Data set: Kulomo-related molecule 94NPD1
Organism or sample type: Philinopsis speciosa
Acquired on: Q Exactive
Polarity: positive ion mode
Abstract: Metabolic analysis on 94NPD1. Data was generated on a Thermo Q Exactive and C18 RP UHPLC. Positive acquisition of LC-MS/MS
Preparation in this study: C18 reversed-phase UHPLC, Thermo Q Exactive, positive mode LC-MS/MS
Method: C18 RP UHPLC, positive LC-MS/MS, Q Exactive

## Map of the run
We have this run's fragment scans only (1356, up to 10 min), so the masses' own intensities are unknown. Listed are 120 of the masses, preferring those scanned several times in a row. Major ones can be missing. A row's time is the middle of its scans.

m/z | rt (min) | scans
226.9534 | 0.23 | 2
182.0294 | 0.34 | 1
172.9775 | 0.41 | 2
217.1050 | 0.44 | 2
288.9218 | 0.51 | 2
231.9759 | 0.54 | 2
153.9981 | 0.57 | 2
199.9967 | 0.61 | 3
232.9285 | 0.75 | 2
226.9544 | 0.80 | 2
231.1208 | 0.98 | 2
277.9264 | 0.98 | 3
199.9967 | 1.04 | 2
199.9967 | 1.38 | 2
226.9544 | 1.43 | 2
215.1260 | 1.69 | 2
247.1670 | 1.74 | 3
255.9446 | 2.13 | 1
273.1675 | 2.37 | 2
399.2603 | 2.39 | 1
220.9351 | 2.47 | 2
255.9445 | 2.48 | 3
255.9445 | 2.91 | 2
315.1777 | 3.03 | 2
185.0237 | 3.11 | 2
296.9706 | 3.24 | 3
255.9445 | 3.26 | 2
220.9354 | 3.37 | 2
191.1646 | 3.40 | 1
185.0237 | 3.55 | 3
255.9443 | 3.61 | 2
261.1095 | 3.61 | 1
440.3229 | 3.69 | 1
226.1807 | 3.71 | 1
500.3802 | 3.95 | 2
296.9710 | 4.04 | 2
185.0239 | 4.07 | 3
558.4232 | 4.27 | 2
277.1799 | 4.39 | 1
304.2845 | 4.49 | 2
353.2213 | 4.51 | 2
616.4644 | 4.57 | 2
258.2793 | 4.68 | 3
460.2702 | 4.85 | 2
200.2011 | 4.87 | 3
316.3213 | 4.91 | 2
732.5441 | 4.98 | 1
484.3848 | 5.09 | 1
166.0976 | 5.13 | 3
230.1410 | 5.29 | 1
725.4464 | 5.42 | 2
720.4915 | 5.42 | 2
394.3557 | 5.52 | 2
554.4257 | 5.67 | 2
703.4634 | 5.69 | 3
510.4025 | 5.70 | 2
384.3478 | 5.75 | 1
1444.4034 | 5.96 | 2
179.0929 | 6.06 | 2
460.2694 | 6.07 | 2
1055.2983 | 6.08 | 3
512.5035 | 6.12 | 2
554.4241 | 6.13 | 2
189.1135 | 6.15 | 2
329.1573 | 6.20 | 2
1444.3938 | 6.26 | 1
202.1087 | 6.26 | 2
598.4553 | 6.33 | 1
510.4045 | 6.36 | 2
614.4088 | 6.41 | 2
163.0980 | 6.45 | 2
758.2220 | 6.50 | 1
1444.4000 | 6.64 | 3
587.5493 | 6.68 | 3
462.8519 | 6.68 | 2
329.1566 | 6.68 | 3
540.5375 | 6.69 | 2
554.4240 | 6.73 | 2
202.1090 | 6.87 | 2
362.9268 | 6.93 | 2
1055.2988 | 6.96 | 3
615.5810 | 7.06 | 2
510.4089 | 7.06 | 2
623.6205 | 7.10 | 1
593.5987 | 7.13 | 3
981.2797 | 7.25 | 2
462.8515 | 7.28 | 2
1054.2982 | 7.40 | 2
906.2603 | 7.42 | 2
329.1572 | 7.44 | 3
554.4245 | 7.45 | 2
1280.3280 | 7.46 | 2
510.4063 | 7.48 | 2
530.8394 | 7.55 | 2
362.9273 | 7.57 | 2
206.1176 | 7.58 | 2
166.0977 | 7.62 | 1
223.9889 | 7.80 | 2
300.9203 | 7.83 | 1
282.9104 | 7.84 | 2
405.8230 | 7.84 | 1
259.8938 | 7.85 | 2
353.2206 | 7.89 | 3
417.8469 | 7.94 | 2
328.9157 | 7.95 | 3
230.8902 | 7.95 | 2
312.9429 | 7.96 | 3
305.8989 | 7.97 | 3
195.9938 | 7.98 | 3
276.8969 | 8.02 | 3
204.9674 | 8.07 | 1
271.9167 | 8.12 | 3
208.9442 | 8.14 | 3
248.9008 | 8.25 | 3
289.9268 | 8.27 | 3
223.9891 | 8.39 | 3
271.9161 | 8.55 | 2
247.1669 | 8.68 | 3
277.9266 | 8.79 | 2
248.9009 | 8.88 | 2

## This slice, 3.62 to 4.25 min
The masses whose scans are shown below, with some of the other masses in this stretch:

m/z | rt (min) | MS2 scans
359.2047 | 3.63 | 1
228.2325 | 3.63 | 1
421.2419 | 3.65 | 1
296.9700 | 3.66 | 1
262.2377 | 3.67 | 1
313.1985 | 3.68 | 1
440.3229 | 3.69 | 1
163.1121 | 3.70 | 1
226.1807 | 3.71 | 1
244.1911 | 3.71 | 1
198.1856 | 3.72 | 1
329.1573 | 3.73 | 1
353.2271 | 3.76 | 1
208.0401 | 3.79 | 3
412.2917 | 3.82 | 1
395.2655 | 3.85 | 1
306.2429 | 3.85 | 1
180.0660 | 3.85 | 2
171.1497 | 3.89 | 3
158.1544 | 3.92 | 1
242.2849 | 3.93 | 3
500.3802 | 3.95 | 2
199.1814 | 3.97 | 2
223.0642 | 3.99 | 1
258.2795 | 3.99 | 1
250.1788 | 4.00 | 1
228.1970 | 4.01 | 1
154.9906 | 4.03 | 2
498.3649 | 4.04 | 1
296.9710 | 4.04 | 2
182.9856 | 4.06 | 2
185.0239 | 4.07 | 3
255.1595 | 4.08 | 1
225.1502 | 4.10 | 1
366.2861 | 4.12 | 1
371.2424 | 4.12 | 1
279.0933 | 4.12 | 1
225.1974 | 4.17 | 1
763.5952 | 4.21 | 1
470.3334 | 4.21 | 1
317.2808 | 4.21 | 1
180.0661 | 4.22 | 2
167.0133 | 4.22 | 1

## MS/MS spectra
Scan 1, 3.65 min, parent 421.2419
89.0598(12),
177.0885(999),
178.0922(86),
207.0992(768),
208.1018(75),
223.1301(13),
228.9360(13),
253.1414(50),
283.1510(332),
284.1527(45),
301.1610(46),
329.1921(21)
Likely COCOCN(COC)c1nc(N(COC)COC)nc(N(COC)COC)n1 (C16H32N6O7, [M+H]+). (p = 0.76).
Ranked candidates for C16H32N6O7 [M+H]+: COCOCN(COC)c1nc(N(COC)COC)nc(N(COC)COC)n1, p=76% | not listed, p=24%
Annotated peaks: 283.1510 = C10H23N2O7+ | 301.1610 = C11H21N6O4+

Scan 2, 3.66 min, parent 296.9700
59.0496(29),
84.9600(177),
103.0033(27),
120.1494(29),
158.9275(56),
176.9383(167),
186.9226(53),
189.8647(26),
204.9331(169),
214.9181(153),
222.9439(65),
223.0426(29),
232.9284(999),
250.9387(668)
Reads as inorganic or metal-containing ion. (p = 0.80)

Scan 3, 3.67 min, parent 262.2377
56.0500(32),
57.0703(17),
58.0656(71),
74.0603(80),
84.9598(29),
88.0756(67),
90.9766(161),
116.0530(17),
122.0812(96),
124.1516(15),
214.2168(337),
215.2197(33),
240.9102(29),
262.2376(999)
The ion is C14H32NO3+. (p = 0.94). Likely class: Organonitrogen compounds.
Ranked candidates for C14H32NO3 [M]+: CCCCCCCCCC[N+](O)(CCO)CCO (in silico), p=15% | not listed, p=85%
Annotated peaks: 56.0500 = C3H6N+ | 57.0703 = C4H9+ | 58.0656 = C3H8N+ | 74.0603 = C3H8NO+ | 88.0756 = C4H10NO+ | 122.0812 = C4H12NO3+ | 214.2168 = C13H28NO+ (loss of CH4O2) | 262.2376 = C14H32NO3+ precursor

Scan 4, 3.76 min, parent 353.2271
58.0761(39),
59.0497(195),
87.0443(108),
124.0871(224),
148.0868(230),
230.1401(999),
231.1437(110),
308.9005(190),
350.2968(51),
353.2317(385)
Small ions: 87.0443 C4H7O2+, 59.0497 C3H7O+.

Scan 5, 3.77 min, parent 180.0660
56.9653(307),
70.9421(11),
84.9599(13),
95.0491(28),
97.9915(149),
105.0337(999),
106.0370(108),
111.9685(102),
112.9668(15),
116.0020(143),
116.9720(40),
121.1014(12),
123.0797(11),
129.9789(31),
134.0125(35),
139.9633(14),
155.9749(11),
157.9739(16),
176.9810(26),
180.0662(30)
The ion is C9H10NO3+. (p = 1.00). Likely class: Benzene and substituted derivatives.
Annotated peaks: 105.0337 = C7H5O+ (loss of C2H5NO2) | 180.0662 = C9H10NO3+ precursor

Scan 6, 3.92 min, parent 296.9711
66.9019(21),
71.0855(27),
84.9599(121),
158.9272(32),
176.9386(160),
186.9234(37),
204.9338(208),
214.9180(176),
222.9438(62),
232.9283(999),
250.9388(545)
Reads as inorganic or metal-containing ion. (p = 0.80)

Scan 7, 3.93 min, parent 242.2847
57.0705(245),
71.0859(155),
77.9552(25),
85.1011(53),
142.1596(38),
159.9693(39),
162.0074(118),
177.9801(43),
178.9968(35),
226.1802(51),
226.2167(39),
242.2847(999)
The ion is C16H36N+. (p = 1.00). Likely class: Organonitrogen compounds.
Annotated peaks: 57.0705 = C4H9+ | 71.0859 = C5H11+ | 85.1011 = C6H13+ | 142.1596 = C9H20N+ | 242.2847 = C16H36N+ precursor

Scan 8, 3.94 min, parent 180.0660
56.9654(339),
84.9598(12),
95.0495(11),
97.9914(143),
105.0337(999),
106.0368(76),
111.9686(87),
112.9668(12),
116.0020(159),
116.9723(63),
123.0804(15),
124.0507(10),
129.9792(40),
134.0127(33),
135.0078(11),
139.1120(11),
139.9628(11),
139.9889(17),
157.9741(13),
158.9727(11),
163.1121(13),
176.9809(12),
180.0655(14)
The ion is C9H10NO3+. (p = 1.00). Likely class: Benzene and substituted derivatives.
Annotated peaks: 105.0337 = C7H5O+ (loss of C2H5NO2) | 180.0655 = C9H10NO3+ precursor

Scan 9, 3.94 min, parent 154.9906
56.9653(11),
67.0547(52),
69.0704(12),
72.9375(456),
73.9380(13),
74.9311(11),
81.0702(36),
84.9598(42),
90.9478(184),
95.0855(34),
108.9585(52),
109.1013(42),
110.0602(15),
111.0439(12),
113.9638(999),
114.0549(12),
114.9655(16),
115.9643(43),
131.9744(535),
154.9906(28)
Reads as inorganic or metal-containing ion. (p = 0.80)

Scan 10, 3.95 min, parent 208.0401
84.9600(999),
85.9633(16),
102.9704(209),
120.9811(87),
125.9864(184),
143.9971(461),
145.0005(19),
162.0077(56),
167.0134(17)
Reads as inorganic or metal-containing ion. (p = 0.80)

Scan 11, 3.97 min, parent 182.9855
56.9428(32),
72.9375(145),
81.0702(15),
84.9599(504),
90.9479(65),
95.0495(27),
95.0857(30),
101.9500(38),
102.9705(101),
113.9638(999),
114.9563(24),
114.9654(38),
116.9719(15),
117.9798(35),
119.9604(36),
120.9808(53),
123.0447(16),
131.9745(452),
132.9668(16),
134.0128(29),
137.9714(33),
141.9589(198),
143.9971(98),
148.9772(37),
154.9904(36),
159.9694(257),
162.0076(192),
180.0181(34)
Reads as inorganic or metal-containing ion. (p = 0.80)

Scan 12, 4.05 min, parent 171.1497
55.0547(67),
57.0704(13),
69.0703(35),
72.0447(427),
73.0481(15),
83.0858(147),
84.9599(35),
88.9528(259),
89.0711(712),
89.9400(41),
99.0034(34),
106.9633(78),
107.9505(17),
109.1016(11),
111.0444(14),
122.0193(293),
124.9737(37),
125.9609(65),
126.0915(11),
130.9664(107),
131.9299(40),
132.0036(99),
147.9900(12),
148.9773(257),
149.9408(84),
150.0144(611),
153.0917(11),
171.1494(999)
The ion is C9H19N2O+. A better scan would help confirm this.

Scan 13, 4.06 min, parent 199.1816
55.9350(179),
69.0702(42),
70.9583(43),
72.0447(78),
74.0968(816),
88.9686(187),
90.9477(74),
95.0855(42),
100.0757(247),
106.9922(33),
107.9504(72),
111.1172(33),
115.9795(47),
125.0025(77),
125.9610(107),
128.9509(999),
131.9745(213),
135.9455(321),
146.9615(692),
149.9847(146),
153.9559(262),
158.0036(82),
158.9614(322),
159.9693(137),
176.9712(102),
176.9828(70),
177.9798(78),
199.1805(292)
Tentative composition C11H23N2O+. A better scan would help confirm this. Some main peaks are unassigned, so the spectrum may be mixed.

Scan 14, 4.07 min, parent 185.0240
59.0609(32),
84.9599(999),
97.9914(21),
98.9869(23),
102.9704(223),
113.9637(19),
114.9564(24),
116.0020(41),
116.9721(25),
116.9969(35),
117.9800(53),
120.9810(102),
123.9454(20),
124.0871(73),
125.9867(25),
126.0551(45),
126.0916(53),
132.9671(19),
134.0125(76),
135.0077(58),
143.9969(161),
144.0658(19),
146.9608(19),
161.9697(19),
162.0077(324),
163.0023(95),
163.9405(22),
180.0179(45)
Probably not a sample metabolite as such: calcium adduct ion, CaC5H9N2O3+. (p = 0.93)

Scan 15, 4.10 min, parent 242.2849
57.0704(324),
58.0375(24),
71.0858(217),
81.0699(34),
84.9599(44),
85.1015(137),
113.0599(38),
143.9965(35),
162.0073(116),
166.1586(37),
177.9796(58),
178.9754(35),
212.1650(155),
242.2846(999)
The ion is C16H36N+. (p = 1.00). Likely class: Organonitrogen compounds.
Annotated peaks: 57.0704 = C4H9+ | 71.0858 = C5H11+ | 85.1015 = C6H13+ | 242.2846 = C16H36N+ precursor

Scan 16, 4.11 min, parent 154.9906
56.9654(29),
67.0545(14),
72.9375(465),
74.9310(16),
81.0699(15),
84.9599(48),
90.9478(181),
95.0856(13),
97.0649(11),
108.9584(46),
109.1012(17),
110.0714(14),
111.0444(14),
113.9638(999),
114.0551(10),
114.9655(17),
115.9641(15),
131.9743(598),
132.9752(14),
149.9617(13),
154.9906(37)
Reads as inorganic or metal-containing ion. (p = 0.80)

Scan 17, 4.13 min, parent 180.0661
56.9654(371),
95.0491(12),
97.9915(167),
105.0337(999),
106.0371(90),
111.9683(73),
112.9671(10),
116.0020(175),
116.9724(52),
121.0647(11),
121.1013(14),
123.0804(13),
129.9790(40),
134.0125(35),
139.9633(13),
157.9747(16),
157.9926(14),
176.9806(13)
The ion is C9H10NO3+. (p = 1.00). Likely class: Benzene and substituted derivatives.
Annotated peaks: 105.0337 = C7H5O+ (loss of C2H5NO2)

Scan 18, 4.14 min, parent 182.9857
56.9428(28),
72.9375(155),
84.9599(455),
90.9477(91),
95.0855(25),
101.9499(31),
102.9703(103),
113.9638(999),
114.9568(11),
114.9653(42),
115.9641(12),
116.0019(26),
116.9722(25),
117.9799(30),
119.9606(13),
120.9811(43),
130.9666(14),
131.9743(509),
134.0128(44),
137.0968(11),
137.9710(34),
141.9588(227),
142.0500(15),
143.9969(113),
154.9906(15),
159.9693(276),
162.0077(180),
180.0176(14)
Reads as inorganic or metal-containing ion. (p = 0.80)

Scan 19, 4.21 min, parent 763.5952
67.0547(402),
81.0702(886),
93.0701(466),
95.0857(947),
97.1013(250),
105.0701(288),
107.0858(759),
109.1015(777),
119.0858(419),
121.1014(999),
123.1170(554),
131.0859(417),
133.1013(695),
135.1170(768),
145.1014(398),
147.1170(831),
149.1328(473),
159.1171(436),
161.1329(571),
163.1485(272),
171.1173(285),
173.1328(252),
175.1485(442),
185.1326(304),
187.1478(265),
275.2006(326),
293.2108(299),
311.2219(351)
Small ions: 97.1013 C7H13+, 81.0702 C6H9+, 67.0547 C5H7+.

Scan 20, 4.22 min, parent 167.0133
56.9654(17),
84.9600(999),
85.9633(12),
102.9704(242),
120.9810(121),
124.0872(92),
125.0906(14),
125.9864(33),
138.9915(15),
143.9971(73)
Reads as inorganic or metal-containing ion. (p = 0.80)

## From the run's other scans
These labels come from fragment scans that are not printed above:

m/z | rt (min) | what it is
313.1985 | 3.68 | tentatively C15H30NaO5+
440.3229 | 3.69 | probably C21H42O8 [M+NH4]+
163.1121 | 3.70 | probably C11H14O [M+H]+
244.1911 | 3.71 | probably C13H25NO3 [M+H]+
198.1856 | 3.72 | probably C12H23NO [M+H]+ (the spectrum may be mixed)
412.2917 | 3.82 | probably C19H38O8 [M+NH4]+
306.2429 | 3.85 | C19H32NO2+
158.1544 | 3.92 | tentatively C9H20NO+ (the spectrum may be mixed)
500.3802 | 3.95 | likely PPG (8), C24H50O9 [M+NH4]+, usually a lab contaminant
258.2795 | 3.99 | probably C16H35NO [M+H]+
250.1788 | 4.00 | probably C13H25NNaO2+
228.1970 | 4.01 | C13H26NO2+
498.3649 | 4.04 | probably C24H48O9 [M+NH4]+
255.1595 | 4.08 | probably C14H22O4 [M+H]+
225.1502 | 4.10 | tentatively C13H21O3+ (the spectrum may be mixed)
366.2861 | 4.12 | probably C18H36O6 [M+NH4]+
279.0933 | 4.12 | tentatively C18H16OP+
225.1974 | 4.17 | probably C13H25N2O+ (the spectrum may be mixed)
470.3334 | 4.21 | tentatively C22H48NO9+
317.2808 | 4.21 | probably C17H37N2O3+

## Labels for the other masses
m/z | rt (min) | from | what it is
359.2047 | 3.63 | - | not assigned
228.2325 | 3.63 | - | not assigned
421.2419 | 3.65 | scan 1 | likely COCOCN(COC)c1nc(N(COC)COC)nc(N(COC)COC)n1, C16H32N6O7 [M+H]+, usually a lab contaminant
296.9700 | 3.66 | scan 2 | probably an inorganic or metal-containing ion
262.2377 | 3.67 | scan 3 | C14H32NO3+
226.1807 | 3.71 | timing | probably [M+H-H2O]+ of the molecule that gives 244.1911 (C13H25NO3)
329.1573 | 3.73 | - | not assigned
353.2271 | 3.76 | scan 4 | not assigned
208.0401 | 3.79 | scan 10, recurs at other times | probably an inorganic or metal-containing ion (perhaps background, or a peak's tail)
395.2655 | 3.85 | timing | probably [M+H]+ of the molecule that gives 412.2917 (C19H38O8)
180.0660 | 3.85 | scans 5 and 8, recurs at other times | C9H10NO3+ (perhaps background, or a peak's tail)
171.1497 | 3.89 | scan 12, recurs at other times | probably C9H19N2O+ (perhaps background, or a peak's tail)
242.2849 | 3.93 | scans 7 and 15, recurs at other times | C16H36N+ (perhaps background, or a peak's tail)
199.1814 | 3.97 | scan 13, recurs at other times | tentatively C11H23N2O+ (the spectrum may be mixed) (perhaps background, or a peak's tail)
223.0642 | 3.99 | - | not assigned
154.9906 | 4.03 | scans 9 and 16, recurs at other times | probably an inorganic or metal-containing ion (perhaps background, or a peak's tail)
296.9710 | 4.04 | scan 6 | probably an inorganic or metal-containing ion
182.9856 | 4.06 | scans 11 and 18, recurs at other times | probably an inorganic or metal-containing ion (perhaps background, or a peak's tail)
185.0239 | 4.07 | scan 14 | probably a calcium adduct ion
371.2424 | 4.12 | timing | probably [M+Na]+ of the molecule that gives 366.2861 (C18H36O6)
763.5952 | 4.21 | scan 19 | not assigned
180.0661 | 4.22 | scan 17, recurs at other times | C9H10NO3+ (perhaps background, or a peak's tail)
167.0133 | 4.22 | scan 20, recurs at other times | probably an inorganic or metal-containing ion (perhaps background, or a peak's tail)

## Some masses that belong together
- At 3.71 min, 2 masses probably come from one molecule, C13H25NO3: 244.1911 [M+H]+ and 226.1807 [M+H-H2O]+.
- At 3.82 min, 2 masses probably come from one molecule, C19H38O8: 412.2917 [M+NH4]+ and 395.2655 [M+H]+.
- At 4.12 min, 2 masses probably come from one molecule, C18H36O6: 366.2861 [M+NH4]+ and 371.2424 [M+Na]+.